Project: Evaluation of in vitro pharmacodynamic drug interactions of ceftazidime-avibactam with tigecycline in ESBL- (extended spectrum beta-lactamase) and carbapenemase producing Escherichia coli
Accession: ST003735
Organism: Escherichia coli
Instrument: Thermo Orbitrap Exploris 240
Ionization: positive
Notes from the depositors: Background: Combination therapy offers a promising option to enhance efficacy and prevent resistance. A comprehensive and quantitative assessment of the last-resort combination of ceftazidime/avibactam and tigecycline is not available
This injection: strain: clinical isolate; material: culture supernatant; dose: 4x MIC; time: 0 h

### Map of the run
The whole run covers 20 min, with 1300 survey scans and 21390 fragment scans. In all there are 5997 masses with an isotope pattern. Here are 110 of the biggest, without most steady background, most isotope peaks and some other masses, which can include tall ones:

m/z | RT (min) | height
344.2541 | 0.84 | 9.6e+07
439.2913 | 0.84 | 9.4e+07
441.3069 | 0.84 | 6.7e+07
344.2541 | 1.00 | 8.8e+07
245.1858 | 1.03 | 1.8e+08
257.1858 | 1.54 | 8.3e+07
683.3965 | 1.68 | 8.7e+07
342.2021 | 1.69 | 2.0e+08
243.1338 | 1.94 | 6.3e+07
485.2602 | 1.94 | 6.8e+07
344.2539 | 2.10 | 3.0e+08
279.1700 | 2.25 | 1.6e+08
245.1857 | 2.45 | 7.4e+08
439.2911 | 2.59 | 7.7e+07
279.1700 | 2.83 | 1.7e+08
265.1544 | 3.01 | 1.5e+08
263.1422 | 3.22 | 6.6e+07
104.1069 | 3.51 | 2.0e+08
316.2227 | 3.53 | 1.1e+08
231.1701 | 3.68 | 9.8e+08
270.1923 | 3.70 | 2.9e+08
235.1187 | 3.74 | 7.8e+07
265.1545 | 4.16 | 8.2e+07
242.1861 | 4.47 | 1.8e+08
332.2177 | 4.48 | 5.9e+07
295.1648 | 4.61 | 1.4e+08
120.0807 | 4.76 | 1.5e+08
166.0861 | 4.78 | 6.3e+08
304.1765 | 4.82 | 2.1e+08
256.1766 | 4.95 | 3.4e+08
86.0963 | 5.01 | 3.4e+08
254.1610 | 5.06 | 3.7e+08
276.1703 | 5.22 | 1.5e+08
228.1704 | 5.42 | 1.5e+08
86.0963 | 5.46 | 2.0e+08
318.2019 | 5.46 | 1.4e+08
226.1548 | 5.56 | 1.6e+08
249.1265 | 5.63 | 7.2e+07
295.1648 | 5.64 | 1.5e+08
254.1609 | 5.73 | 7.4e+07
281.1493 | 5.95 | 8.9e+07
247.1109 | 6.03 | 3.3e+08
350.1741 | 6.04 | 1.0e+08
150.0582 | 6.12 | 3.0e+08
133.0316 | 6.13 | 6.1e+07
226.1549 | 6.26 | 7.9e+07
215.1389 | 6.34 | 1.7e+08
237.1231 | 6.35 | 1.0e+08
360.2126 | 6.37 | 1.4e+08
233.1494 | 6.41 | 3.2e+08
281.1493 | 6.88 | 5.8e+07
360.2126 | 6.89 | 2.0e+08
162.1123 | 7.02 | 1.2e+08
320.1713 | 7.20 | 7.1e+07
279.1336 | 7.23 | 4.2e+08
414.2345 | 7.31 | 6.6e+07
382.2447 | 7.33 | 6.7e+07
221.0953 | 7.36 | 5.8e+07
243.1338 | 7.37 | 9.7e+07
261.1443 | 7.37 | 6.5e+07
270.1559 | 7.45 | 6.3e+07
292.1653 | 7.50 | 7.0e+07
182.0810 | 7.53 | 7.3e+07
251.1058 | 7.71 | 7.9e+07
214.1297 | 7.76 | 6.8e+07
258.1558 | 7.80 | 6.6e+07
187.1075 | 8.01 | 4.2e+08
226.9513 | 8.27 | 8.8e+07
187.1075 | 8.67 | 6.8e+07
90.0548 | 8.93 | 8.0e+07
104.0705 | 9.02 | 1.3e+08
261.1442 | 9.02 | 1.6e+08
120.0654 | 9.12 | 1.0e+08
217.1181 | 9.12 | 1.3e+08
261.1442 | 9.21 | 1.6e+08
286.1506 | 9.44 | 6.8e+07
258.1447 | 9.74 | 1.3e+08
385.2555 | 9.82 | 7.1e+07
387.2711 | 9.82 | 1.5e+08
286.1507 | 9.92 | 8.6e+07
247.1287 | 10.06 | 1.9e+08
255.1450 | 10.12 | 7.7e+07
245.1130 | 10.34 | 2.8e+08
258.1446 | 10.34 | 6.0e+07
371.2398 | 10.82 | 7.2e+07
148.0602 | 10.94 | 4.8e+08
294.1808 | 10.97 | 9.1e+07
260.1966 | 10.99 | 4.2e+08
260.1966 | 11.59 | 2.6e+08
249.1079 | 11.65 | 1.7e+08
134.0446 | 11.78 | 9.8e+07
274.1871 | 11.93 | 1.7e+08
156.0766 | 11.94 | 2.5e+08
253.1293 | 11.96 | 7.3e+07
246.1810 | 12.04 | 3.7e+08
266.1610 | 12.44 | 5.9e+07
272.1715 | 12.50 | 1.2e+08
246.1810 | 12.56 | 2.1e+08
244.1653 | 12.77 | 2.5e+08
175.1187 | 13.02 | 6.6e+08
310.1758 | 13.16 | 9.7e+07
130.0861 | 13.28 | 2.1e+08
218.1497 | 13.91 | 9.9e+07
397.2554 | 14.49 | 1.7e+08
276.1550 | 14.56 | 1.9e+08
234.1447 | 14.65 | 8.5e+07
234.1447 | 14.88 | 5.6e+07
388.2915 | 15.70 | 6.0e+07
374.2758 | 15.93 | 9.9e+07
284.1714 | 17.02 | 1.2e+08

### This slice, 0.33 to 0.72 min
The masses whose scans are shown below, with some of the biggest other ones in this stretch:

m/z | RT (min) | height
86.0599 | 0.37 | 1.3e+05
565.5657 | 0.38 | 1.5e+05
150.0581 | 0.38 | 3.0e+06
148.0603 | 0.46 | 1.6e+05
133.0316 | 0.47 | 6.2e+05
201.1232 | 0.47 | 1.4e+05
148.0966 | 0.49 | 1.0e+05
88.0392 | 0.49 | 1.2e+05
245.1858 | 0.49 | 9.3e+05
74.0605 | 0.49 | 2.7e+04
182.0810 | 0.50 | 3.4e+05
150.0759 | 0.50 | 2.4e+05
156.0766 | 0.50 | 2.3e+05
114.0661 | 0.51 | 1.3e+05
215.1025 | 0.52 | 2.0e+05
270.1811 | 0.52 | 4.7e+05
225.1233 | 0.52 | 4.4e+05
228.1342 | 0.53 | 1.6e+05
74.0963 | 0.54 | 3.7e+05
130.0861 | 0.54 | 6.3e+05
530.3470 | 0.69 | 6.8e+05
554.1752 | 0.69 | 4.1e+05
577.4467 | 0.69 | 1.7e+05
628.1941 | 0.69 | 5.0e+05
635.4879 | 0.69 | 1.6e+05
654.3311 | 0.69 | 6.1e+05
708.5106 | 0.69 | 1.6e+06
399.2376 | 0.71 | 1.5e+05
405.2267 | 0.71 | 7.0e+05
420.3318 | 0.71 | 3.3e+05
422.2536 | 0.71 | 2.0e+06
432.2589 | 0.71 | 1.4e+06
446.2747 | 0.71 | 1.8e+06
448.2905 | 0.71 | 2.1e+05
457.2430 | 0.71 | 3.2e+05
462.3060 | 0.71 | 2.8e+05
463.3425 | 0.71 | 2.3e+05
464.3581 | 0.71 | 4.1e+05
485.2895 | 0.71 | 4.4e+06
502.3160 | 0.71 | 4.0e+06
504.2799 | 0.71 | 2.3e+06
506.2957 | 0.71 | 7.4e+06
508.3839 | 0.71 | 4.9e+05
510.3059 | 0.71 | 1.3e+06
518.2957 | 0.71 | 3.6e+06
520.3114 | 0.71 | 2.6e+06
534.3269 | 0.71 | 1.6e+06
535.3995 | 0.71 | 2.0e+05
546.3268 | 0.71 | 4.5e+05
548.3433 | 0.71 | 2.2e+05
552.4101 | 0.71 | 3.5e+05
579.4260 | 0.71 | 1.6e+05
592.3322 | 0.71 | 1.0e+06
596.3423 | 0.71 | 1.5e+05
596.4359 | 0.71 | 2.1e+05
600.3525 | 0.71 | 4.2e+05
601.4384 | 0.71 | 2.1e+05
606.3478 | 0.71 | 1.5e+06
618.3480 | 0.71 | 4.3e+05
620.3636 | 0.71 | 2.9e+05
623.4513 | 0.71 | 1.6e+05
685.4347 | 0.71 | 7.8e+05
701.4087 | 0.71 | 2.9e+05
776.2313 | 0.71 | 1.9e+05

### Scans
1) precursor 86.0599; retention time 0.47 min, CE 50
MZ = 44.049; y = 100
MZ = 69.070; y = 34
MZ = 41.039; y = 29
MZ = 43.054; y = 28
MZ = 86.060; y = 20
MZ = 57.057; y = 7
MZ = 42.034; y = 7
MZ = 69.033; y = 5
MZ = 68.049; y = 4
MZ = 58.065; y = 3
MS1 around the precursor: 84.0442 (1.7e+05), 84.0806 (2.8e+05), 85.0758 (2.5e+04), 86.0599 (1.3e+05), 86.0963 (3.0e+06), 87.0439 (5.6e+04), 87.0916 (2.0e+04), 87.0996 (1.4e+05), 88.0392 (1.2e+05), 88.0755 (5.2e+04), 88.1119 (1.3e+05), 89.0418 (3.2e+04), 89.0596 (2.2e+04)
Likely formula C4H7NO ([M+H]+, ion C4H8NO+).
Possible structures for C4H7NO [M+H]+ (probability): 10% pyrrolidin-3-one, O=C1CCNC1 | 3% 2-methylazetidin-3-one, CC1NCC1=O | 87% none of these
Peak assignments: 86.060 C4H8NO+ precursor | 69.033 C4H5O+ (loss of NH3) | 68.049 C4H6N+ (loss of H2O) | 44.049 C2H6N+ (loss of C2H2O) | 43.054 C3H7+ (loss of HNCO) | 42.034 C2H4N+ (loss of C2H4O) | 41.039 C3H5+ (loss of CH3NO)

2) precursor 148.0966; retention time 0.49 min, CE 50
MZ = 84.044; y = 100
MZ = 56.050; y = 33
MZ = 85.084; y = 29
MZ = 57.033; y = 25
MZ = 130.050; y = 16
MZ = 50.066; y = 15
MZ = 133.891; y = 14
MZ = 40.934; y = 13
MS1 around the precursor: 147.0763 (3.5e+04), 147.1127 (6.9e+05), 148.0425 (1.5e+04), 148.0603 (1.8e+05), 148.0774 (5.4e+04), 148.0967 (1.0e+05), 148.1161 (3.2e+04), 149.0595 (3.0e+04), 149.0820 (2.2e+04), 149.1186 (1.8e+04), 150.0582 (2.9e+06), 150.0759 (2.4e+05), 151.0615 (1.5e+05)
Composition C6H14NO3+; not identified further.
Peak assignments: 84.044 C4H6NO+ | 57.033 C3H5O+ (loss of C3H9NO2) | 56.050 C3H6N+ (loss of C3H8O3)

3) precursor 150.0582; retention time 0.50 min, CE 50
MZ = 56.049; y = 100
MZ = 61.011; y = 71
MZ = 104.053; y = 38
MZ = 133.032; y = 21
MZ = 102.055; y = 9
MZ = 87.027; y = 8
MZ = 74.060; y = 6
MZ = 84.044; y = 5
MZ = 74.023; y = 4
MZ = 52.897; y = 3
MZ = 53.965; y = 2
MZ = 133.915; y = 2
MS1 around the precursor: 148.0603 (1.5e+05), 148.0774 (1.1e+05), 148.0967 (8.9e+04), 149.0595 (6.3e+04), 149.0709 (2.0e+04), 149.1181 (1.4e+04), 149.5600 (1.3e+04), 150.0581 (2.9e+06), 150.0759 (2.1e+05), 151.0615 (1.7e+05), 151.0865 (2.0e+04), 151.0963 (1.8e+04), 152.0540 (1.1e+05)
[M+H]+, C5H11NO2S, CSCCC(N)C(=O)O, Methionine [level 2].
Peak assignments: 133.032 C5H9O2S+ (loss of NH3) | 104.053 C4H10NS+ (loss of CH2O2) | 102.055 C4H8NO2+ (loss of CH4S) | 87.027 C4H7S+ (loss of CH5NO2) | 84.044 C4H6NO+ | 74.060 C3H8NO+ (loss of C2H4OS) | 74.023 C2H4NO2+ (loss of C3H8S) | 61.011 C2H5S+ (loss of C3H7NO2) | 56.049 C3H6N+ (loss of C2H6O2S)

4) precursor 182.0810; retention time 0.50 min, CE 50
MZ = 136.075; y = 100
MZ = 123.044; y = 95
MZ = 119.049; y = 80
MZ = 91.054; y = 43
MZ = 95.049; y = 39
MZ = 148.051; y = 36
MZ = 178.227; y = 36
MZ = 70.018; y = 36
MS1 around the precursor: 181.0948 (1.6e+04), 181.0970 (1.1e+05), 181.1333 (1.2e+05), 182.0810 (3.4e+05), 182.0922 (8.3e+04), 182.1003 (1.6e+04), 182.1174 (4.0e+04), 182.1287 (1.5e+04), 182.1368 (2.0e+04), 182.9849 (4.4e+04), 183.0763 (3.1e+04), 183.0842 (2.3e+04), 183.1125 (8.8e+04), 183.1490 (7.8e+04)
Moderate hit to Tyrosine, NC(Cc1ccc(O)cc1)C(=O)O; C9H11NO3 as [M+H]+. The formula is firmer than the structure.
Peak assignments: 136.075 C8H10NO+ (loss of CH2O2) | 123.044 C7H7O2+ (loss of C2H5NO) | 119.049 C8H7O+ (loss of CH5NO2) | 95.049 C6H7O+ (loss of C3H5NO2) | 91.054 C7H7+ (loss of C2H5NO3)

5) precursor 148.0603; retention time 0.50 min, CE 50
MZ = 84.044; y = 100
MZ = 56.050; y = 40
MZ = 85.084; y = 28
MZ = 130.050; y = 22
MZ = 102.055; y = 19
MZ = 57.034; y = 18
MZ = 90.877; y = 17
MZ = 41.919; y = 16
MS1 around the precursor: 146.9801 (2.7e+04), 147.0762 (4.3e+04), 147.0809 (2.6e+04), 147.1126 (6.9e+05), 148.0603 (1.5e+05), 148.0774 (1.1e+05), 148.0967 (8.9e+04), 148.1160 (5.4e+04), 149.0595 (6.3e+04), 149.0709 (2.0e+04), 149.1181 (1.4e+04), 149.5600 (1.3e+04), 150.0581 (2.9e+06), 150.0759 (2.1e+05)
Likely formula C5H9NO4 ([M+H]+, ion C5H10NO4+).
Possible structures for C5H9NO4 [M+H]+ (probability): 35% glutamic acid, NC(CCC(=O)O)C(=O)O | 65% none of these
Peak assignments: 130.050 C5H8NO3+ (loss of H2O) | 102.055 C4H8NO2+ (loss of CH2O2) | 84.044 C4H6NO+ (loss of CH2O2 + H2O) | 57.034 C3H5O+ (loss of C2H5NO3) | 56.050 C3H6N+ (loss of C2H4O4)

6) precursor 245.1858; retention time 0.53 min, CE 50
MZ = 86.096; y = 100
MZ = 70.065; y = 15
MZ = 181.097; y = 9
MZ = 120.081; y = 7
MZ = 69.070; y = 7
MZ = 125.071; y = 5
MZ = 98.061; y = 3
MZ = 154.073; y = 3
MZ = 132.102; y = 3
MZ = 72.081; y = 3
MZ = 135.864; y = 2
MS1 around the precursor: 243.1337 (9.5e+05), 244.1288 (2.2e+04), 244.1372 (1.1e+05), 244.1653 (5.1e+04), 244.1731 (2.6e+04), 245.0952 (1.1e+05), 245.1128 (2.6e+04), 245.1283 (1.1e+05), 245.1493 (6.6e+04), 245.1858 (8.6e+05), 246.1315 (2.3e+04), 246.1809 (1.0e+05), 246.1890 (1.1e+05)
[M+H]+ of C12H24N2O3; a weak lead is H-Leu-Ile-OH, CCC(C)C(NC(=O)C(N)CC(C)C)C(=O)O or something close to it.
Peak assignments: 125.071 C6H9N2O+ | 120.081 C8H10N+ | 86.096 C5H12N+ (loss of C7H13NO3) | 70.065 C4H8N+ (loss of C8H17NO3) | 69.070 C5H9+ (loss of C7H16N2O3)

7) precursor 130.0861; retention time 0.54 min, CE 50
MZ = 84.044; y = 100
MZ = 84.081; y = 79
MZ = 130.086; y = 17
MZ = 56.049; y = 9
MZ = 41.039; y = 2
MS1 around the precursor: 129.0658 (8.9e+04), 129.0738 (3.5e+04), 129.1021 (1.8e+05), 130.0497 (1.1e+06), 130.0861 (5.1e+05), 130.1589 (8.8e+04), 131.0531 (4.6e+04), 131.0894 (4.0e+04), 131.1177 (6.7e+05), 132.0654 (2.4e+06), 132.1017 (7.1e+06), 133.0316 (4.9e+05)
Tentatively Pipecolic acid, O=C(O)C1CCCCN1 (C6H11NO2, [M+H]+). The spectrum may be mixed.
Possible structures for C6H11NO2 [M+H]+ (probability): 70% Pipecolic acid, O=C(O)C1CCCCN1 | 30% none of these
Peak assignments: 130.086 C6H12NO2+ precursor | 84.081 C5H10N+ (loss of CH2O2) | 84.044 C4H6NO+ (loss of C2H6O) | 56.049 C3H6N+ (loss of C3H6O2)

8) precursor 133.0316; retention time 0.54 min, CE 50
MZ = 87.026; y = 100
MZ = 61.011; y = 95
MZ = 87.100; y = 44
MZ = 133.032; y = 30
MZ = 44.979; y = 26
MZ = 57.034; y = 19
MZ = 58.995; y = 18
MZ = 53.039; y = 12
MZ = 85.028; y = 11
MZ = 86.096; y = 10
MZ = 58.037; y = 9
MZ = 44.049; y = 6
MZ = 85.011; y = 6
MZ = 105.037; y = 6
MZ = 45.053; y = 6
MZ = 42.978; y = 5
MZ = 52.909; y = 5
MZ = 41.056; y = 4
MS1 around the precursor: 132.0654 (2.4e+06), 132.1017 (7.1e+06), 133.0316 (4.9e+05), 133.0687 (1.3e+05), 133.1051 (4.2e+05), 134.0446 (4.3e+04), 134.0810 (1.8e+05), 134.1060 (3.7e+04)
Likely formula C5H8O2S ([M+H]+, ion C5H9O2S+). The spectrum may be mixed.
Possible structures for C5H8O2S [M+H]+ (probability): 19% 3-methylsulfanyloxolan-2-one, CSC1CCOC1=O | 81% none of these
Peak assignments: 133.032 C5H9O2S+ precursor | 105.037 C4H9OS+ (loss of CO) | 87.026 C4H7S+ (loss of CH2O2) | 85.028 C4H5O2+ (loss of CH4S) | 85.011 C4H5S+ (loss of CH4O2) | 61.011 C2H5S+ (loss of C3H4O2) | 58.995 C2H3S+ (loss of C3H6O2) | 57.034 C3H5O+ (loss of C2H4OS) | 53.039 C4H5+ (loss of CH4O2S) | 44.979 CHS+ (loss of C4H8O2)

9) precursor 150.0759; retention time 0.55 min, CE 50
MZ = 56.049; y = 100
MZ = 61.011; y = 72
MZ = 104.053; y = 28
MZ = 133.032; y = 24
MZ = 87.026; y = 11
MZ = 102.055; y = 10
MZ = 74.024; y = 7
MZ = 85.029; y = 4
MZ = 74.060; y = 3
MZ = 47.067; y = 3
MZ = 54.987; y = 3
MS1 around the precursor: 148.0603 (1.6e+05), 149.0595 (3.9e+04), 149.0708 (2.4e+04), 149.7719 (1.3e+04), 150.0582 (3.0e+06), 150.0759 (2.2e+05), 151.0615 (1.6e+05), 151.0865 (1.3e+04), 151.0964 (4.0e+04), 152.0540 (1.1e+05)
Likely formula C5H11NO4 ([M+H]+, ion C5H12NO4+). Some main peaks are unassigned, so the spectrum may be mixed. The spectrum may be mixed.

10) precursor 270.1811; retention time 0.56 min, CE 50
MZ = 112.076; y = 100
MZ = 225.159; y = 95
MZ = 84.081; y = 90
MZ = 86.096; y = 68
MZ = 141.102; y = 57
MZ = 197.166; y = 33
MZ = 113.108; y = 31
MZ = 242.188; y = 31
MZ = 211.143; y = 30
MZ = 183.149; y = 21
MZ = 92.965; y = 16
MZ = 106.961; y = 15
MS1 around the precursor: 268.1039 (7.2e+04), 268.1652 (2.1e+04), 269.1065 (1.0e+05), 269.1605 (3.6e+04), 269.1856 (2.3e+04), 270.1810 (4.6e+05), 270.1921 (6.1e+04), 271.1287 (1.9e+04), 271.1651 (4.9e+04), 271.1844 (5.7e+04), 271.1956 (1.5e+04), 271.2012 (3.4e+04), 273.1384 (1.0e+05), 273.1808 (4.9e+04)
Composition C13H24N3O3+; not identified further. Class: Carboxylic acids and derivatives.
Peak assignments: 225.159 C12H21N2O2+ (loss of CH3NO) | 211.143 C11H19N2O2+ (loss of C2H5NO) | 197.166 C11H21N2O+ (loss of C2H3NO2) | 183.149 C10H19N2O+ (loss of C3H5NO2) | 141.102 C7H13N2O+ (loss of C6H11NO2) | 113.108 C6H13N2+ (loss of C7H11NO3) | 112.076 C6H10NO+ (loss of C7H14N2O2) | 86.096 C5H12N+ (loss of C8H12N2O3) | 84.081 C5H10N+ (loss of C8H14N2O3)

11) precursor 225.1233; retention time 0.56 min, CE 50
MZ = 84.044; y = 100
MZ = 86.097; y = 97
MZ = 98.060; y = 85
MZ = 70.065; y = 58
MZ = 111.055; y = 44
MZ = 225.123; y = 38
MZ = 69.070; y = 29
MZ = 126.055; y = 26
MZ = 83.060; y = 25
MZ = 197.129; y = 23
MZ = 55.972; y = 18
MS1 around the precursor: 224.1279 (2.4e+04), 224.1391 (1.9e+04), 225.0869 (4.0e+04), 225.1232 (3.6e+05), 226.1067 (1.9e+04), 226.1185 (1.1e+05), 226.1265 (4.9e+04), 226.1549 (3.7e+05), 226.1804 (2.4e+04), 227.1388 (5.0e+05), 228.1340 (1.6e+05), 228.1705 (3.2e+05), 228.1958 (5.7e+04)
Composition C11H17N2O3+; not identified further.
Peak assignments: 225.123 C11H17N2O3+ precursor | 197.129 C10H17N2O2+ (loss of CO) | 126.055 C6H8NO2+ (loss of C5H9NO) | 111.055 C5H7N2O+ (loss of C6H10O2) | 98.060 C5H8NO+ (loss of C6H9NO2) | 86.097 C5H12N+ (loss of C6H5NO3) | 84.044 C4H6NO+ (loss of C7H11NO2) | 83.060 C4H7N2+ (loss of C7H10O3) | 70.065 C4H8N+ (loss of C7H9NO3) | 69.070 C5H9+ (loss of C6H8N2O3)

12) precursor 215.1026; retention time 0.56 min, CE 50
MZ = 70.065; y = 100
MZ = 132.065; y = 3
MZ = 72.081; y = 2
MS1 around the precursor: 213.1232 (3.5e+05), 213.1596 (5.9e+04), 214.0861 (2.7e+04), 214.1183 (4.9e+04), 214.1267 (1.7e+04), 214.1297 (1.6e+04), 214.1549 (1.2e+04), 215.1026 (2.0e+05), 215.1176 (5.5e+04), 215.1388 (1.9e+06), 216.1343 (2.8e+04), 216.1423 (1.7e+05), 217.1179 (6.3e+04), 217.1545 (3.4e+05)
Likely formula C9H14N2O4 ([M+H]+, ion C9H15N2O4+). Class: Carboxylic acids and derivatives. The spectrum may be mixed.
Peak assignments: 70.065 C4H8N+ (loss of C5H7NO4)

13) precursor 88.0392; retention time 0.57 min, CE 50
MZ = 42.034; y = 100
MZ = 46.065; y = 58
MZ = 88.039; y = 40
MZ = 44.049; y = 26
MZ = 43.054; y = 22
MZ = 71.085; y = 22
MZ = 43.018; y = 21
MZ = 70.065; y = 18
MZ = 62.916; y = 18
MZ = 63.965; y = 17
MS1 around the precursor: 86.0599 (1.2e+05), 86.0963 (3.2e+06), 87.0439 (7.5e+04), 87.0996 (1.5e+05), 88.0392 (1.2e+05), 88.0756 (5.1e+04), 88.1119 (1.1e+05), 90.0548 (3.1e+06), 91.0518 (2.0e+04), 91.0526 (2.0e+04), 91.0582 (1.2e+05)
Likely formula C3H5NO2 ([M+H]+, ion C3H6NO2+). The spectrum may be mixed.

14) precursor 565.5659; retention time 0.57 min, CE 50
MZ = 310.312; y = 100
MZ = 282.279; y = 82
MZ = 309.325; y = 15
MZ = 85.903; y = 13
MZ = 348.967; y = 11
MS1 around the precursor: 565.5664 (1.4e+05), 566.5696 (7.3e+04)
Composition C36H73N2O2+; not identified further.

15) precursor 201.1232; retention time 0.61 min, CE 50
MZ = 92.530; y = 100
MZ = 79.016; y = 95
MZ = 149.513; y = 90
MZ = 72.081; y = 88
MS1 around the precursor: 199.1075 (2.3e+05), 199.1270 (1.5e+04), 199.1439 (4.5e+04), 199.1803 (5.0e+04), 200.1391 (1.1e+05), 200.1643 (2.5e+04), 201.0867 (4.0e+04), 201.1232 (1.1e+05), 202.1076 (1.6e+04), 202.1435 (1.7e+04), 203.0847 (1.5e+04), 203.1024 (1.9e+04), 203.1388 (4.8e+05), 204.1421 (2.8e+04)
Composition C9H17N2O3+; not identified further. Another ion of the same compound would help confirm this. Some main peaks are unassigned, so the spectrum may be mixed.

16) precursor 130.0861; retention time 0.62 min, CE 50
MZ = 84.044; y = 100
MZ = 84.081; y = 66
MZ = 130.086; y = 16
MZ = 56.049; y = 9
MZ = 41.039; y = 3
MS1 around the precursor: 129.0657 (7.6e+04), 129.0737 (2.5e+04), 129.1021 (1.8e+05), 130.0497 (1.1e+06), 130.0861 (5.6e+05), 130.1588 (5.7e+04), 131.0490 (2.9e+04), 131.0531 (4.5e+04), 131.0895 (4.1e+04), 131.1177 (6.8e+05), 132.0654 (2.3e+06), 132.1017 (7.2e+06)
Tentatively Pipecolic acid, O=C(O)C1CCCCN1 (C6H11NO2, [M+H]+). The spectrum may be mixed.
Possible structures for C6H11NO2 [M+H]+ (probability): 70% Pipecolic acid, O=C(O)C1CCCCN1 | 30% none of these
Peak assignments: 130.086 C6H12NO2+ precursor | 84.081 C5H10N+ (loss of CH2O2) | 84.044 C4H6NO+ (loss of C2H6O) | 56.049 C3H6N+ (loss of C3H6O2)

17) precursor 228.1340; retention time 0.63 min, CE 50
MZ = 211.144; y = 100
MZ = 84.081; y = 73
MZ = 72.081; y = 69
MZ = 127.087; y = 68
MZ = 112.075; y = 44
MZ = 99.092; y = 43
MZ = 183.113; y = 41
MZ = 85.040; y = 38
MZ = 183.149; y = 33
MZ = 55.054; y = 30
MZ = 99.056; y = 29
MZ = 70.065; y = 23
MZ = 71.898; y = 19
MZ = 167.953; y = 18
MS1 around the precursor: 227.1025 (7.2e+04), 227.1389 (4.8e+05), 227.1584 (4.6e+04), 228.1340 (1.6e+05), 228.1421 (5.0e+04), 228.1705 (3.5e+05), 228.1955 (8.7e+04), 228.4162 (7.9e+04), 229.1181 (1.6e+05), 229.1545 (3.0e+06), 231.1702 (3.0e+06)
Composition C10H18N3O3+; not identified further. Another ion of the same compound would help confirm this. The spectrum may be mixed.
Peak assignments: 183.113 C9H15N2O2+ (loss of CH3NO) | 127.087 C6H11N2O+ (loss of C4H7NO2) | 112.075 C6H10NO+ (loss of C4H8N2O2) | 99.092 C5H11N2+ (loss of C5H7NO3) | 99.056 C4H7N2O+ (loss of C6H11NO2) | 85.040 C3H5N2O+ (loss of C7H13NO2) | 84.081 C5H10N+ (loss of C5H8N2O3) | 72.081 C4H10N+ (loss of C6H8N2O3) | 70.065 C4H8N+ (loss of C6H10N2O3) | 55.054 C4H7+ (loss of C6H11N3O3)

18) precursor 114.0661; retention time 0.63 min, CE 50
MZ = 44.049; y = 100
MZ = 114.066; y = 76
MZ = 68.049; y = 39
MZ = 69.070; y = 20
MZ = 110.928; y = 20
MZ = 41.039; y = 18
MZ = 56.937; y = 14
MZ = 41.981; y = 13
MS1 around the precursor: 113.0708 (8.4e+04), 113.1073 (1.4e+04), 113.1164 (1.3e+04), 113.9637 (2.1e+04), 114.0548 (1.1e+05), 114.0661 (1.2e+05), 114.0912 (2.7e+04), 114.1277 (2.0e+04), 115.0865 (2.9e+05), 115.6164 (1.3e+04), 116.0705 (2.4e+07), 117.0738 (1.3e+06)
Likely formula C4H7N3O ([M+H]+, ion C4H8N3O+). The spectrum may be mixed.
Possible structures for C4H7N3O [M+H]+ (probability): 11% Creatinine, CN1CC(=O)NC1=N | 89% none of these
Peak assignments: 114.066 C4H8N3O+ precursor | 44.049 C2H6N+ (loss of C2H2N2O) | 41.039 C3H5+ (loss of CH3N3O)

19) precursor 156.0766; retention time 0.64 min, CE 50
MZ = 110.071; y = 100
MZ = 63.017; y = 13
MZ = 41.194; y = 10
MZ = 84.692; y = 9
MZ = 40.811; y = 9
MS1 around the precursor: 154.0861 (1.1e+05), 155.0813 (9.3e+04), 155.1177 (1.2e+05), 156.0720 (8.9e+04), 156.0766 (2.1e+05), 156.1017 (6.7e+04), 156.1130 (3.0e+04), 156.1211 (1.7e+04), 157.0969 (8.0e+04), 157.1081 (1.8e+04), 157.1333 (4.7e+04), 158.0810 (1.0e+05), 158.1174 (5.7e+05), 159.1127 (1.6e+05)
Likely formula C6H9N3O2 ([M+H]+, ion C6H10N3O2+). This scan alone may not settle the call.
Possible structures for C6H9N3O2 [M+H]+ (probability): 32% 2-(2-amino-1H-imidazol-5-yl)propanoic acid, CC(C(=O)O)c1cnc(N)[nH]1 | 11% histidine, NC(Cc1c[nH]cn1)C(=O)O | 57% none of these
Peak assignments: 110.071 C5H8N3+ (loss of CH2O2)

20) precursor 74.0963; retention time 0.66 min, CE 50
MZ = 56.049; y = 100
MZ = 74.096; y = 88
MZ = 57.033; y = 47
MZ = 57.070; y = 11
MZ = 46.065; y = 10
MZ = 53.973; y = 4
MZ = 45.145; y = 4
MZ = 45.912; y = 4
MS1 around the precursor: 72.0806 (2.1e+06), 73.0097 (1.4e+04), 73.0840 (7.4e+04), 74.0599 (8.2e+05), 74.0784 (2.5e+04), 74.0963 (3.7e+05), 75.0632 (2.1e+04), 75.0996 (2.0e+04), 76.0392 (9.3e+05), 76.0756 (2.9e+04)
Best ion formula, uncertain: C4H12N+. The spectrum may be mixed.

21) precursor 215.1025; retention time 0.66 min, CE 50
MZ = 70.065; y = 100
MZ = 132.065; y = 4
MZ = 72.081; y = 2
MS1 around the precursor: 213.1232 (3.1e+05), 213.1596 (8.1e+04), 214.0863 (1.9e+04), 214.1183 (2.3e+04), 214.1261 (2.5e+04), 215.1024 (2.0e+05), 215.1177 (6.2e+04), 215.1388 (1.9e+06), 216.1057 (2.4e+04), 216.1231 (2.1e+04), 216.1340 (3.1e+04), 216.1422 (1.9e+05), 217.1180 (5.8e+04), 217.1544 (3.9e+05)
Likely formula C9H14N2O4 ([M+H]+, ion C9H15N2O4+). Class: Carboxylic acids and derivatives. The spectrum may be mixed.
Peak assignments: 132.065 C5H10NO3+ (loss of C4H5NO) | 70.065 C4H8N+ (loss of C5H7NO4)

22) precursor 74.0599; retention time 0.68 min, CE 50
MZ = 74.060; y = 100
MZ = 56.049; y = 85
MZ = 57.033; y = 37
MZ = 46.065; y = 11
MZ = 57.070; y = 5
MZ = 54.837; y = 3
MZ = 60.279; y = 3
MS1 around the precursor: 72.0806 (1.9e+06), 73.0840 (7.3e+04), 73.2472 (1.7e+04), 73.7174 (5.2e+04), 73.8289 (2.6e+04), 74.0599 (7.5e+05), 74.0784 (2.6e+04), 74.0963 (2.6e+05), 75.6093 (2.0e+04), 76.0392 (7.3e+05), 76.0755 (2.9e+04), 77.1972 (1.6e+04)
Likely formula C3H7NO ([M+H]+, ion C3H8NO+).
Possible structures for C3H7NO [M+H]+ (probability): 39% Aminoacetone, CC(=O)CN | 9% Propanamide, CCC(N)=O | 3% 2-aminoprop-2-en-1-ol, C=C(N)CO | 49% none of these
Peak assignments: 74.060 C3H8NO+ precursor | 57.033 C3H5O+ (loss of NH3) | 56.049 C3H6N+ (loss of H2O) | 46.065 C2H8N+ (loss of CO)

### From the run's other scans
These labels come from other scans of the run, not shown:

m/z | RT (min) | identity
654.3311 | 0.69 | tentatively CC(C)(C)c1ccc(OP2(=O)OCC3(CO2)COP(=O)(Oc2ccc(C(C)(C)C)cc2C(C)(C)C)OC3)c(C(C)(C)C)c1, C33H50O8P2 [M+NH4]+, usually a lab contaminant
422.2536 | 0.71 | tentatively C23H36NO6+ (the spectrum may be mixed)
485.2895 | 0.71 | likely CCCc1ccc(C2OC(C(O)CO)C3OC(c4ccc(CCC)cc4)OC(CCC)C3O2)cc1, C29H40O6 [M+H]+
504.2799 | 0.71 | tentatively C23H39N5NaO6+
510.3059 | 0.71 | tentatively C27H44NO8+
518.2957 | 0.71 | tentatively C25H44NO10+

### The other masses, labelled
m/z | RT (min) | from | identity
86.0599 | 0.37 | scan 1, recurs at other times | probably C4H7NO [M+H]+ (perhaps background, or a peak's tail)
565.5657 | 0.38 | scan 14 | probably C36H73N2O2+
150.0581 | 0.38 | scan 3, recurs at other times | putatively Methionine, C5H11NO2S [M+H]+ (perhaps background, or a peak's tail)
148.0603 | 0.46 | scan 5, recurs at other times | probably C5H9NO4 [M+H]+ (perhaps background, or a peak's tail)
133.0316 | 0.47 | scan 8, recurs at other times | probably C5H8O2S [M+H]+ (the spectrum may be mixed) (perhaps background, or a peak's tail)
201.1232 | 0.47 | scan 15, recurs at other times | probably C9H17N2O3+ (the spectrum may be mixed) (perhaps background, or a peak's tail)
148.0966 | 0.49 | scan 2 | C6H14NO3+
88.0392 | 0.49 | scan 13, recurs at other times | probably C3H5NO2 [M+H]+ (the spectrum may be mixed) (perhaps background, or a peak's tail)
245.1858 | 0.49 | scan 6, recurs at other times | tentatively H-Leu-Ile-OH or an isomer, C12H24N2O3 [M+H]+ (perhaps background, or a peak's tail)
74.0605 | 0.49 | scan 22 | probably C3H7NO [M+H]+
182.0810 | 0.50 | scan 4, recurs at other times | tentatively Tyrosine or an isomer, C9H11NO3 [M+H]+ (perhaps background, or a peak's tail)
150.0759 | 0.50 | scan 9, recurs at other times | probably C5H11NO4 [M+H]+ (the spectrum may be mixed) (perhaps background, or a peak's tail)
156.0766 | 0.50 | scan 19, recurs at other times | probably C6H9N3O2 [M+H]+ (perhaps background, or a peak's tail)
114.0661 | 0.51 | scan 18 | probably C4H7N3O [M+H]+ (the spectrum may be mixed)
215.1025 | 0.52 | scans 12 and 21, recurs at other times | probably C9H14N2O4 [M+H]+ (the spectrum may be mixed) (perhaps background, or a peak's tail)
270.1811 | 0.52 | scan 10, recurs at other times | C13H24N3O3+ (perhaps background, or a peak's tail)
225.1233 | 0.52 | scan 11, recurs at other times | C11H17N2O3+ (perhaps background, or a peak's tail)
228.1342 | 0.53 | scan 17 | probably C10H18N3O3+ (the spectrum may be mixed)
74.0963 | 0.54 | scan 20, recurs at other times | tentatively C4H12N+ (the spectrum may be mixed) (perhaps background, or a peak's tail)
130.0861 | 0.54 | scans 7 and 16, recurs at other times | tentatively Pipecolic acid, C6H11NO2 [M+H]+ (the spectrum may be mixed) (perhaps background, or a peak's tail)
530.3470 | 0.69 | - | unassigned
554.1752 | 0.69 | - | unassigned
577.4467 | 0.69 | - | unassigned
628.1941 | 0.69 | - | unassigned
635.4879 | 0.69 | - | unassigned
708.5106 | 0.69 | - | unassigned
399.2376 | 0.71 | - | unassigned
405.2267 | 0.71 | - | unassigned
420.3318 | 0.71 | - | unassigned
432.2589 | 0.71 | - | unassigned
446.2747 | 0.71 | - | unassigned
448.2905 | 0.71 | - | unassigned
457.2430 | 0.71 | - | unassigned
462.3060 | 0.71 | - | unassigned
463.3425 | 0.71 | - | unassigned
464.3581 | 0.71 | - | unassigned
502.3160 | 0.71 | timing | probably [M+NH4]+ of the molecule that gives 485.2895 (C29H40O6)
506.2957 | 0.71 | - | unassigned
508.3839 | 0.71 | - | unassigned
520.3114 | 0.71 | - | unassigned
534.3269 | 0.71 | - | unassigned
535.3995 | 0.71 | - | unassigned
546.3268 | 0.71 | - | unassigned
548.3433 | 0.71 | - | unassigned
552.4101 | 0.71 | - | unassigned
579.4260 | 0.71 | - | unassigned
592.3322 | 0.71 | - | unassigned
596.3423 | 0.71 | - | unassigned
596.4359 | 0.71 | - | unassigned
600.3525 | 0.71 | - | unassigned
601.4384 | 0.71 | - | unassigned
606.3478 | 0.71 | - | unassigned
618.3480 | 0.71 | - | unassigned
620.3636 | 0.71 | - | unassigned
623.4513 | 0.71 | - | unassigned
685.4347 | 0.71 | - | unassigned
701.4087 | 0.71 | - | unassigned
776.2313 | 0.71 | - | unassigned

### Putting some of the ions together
- At 0.71 min, 2 masses probably come from one molecule, likely CCCc1ccc(C2OC(C(O)CO)C3OC(c4ccc(CCC)cc4)OC(CCC)C3O2)cc1 (C29H40O6): 485.2895 [M+H]+ and 502.3160 [M+NH4]+.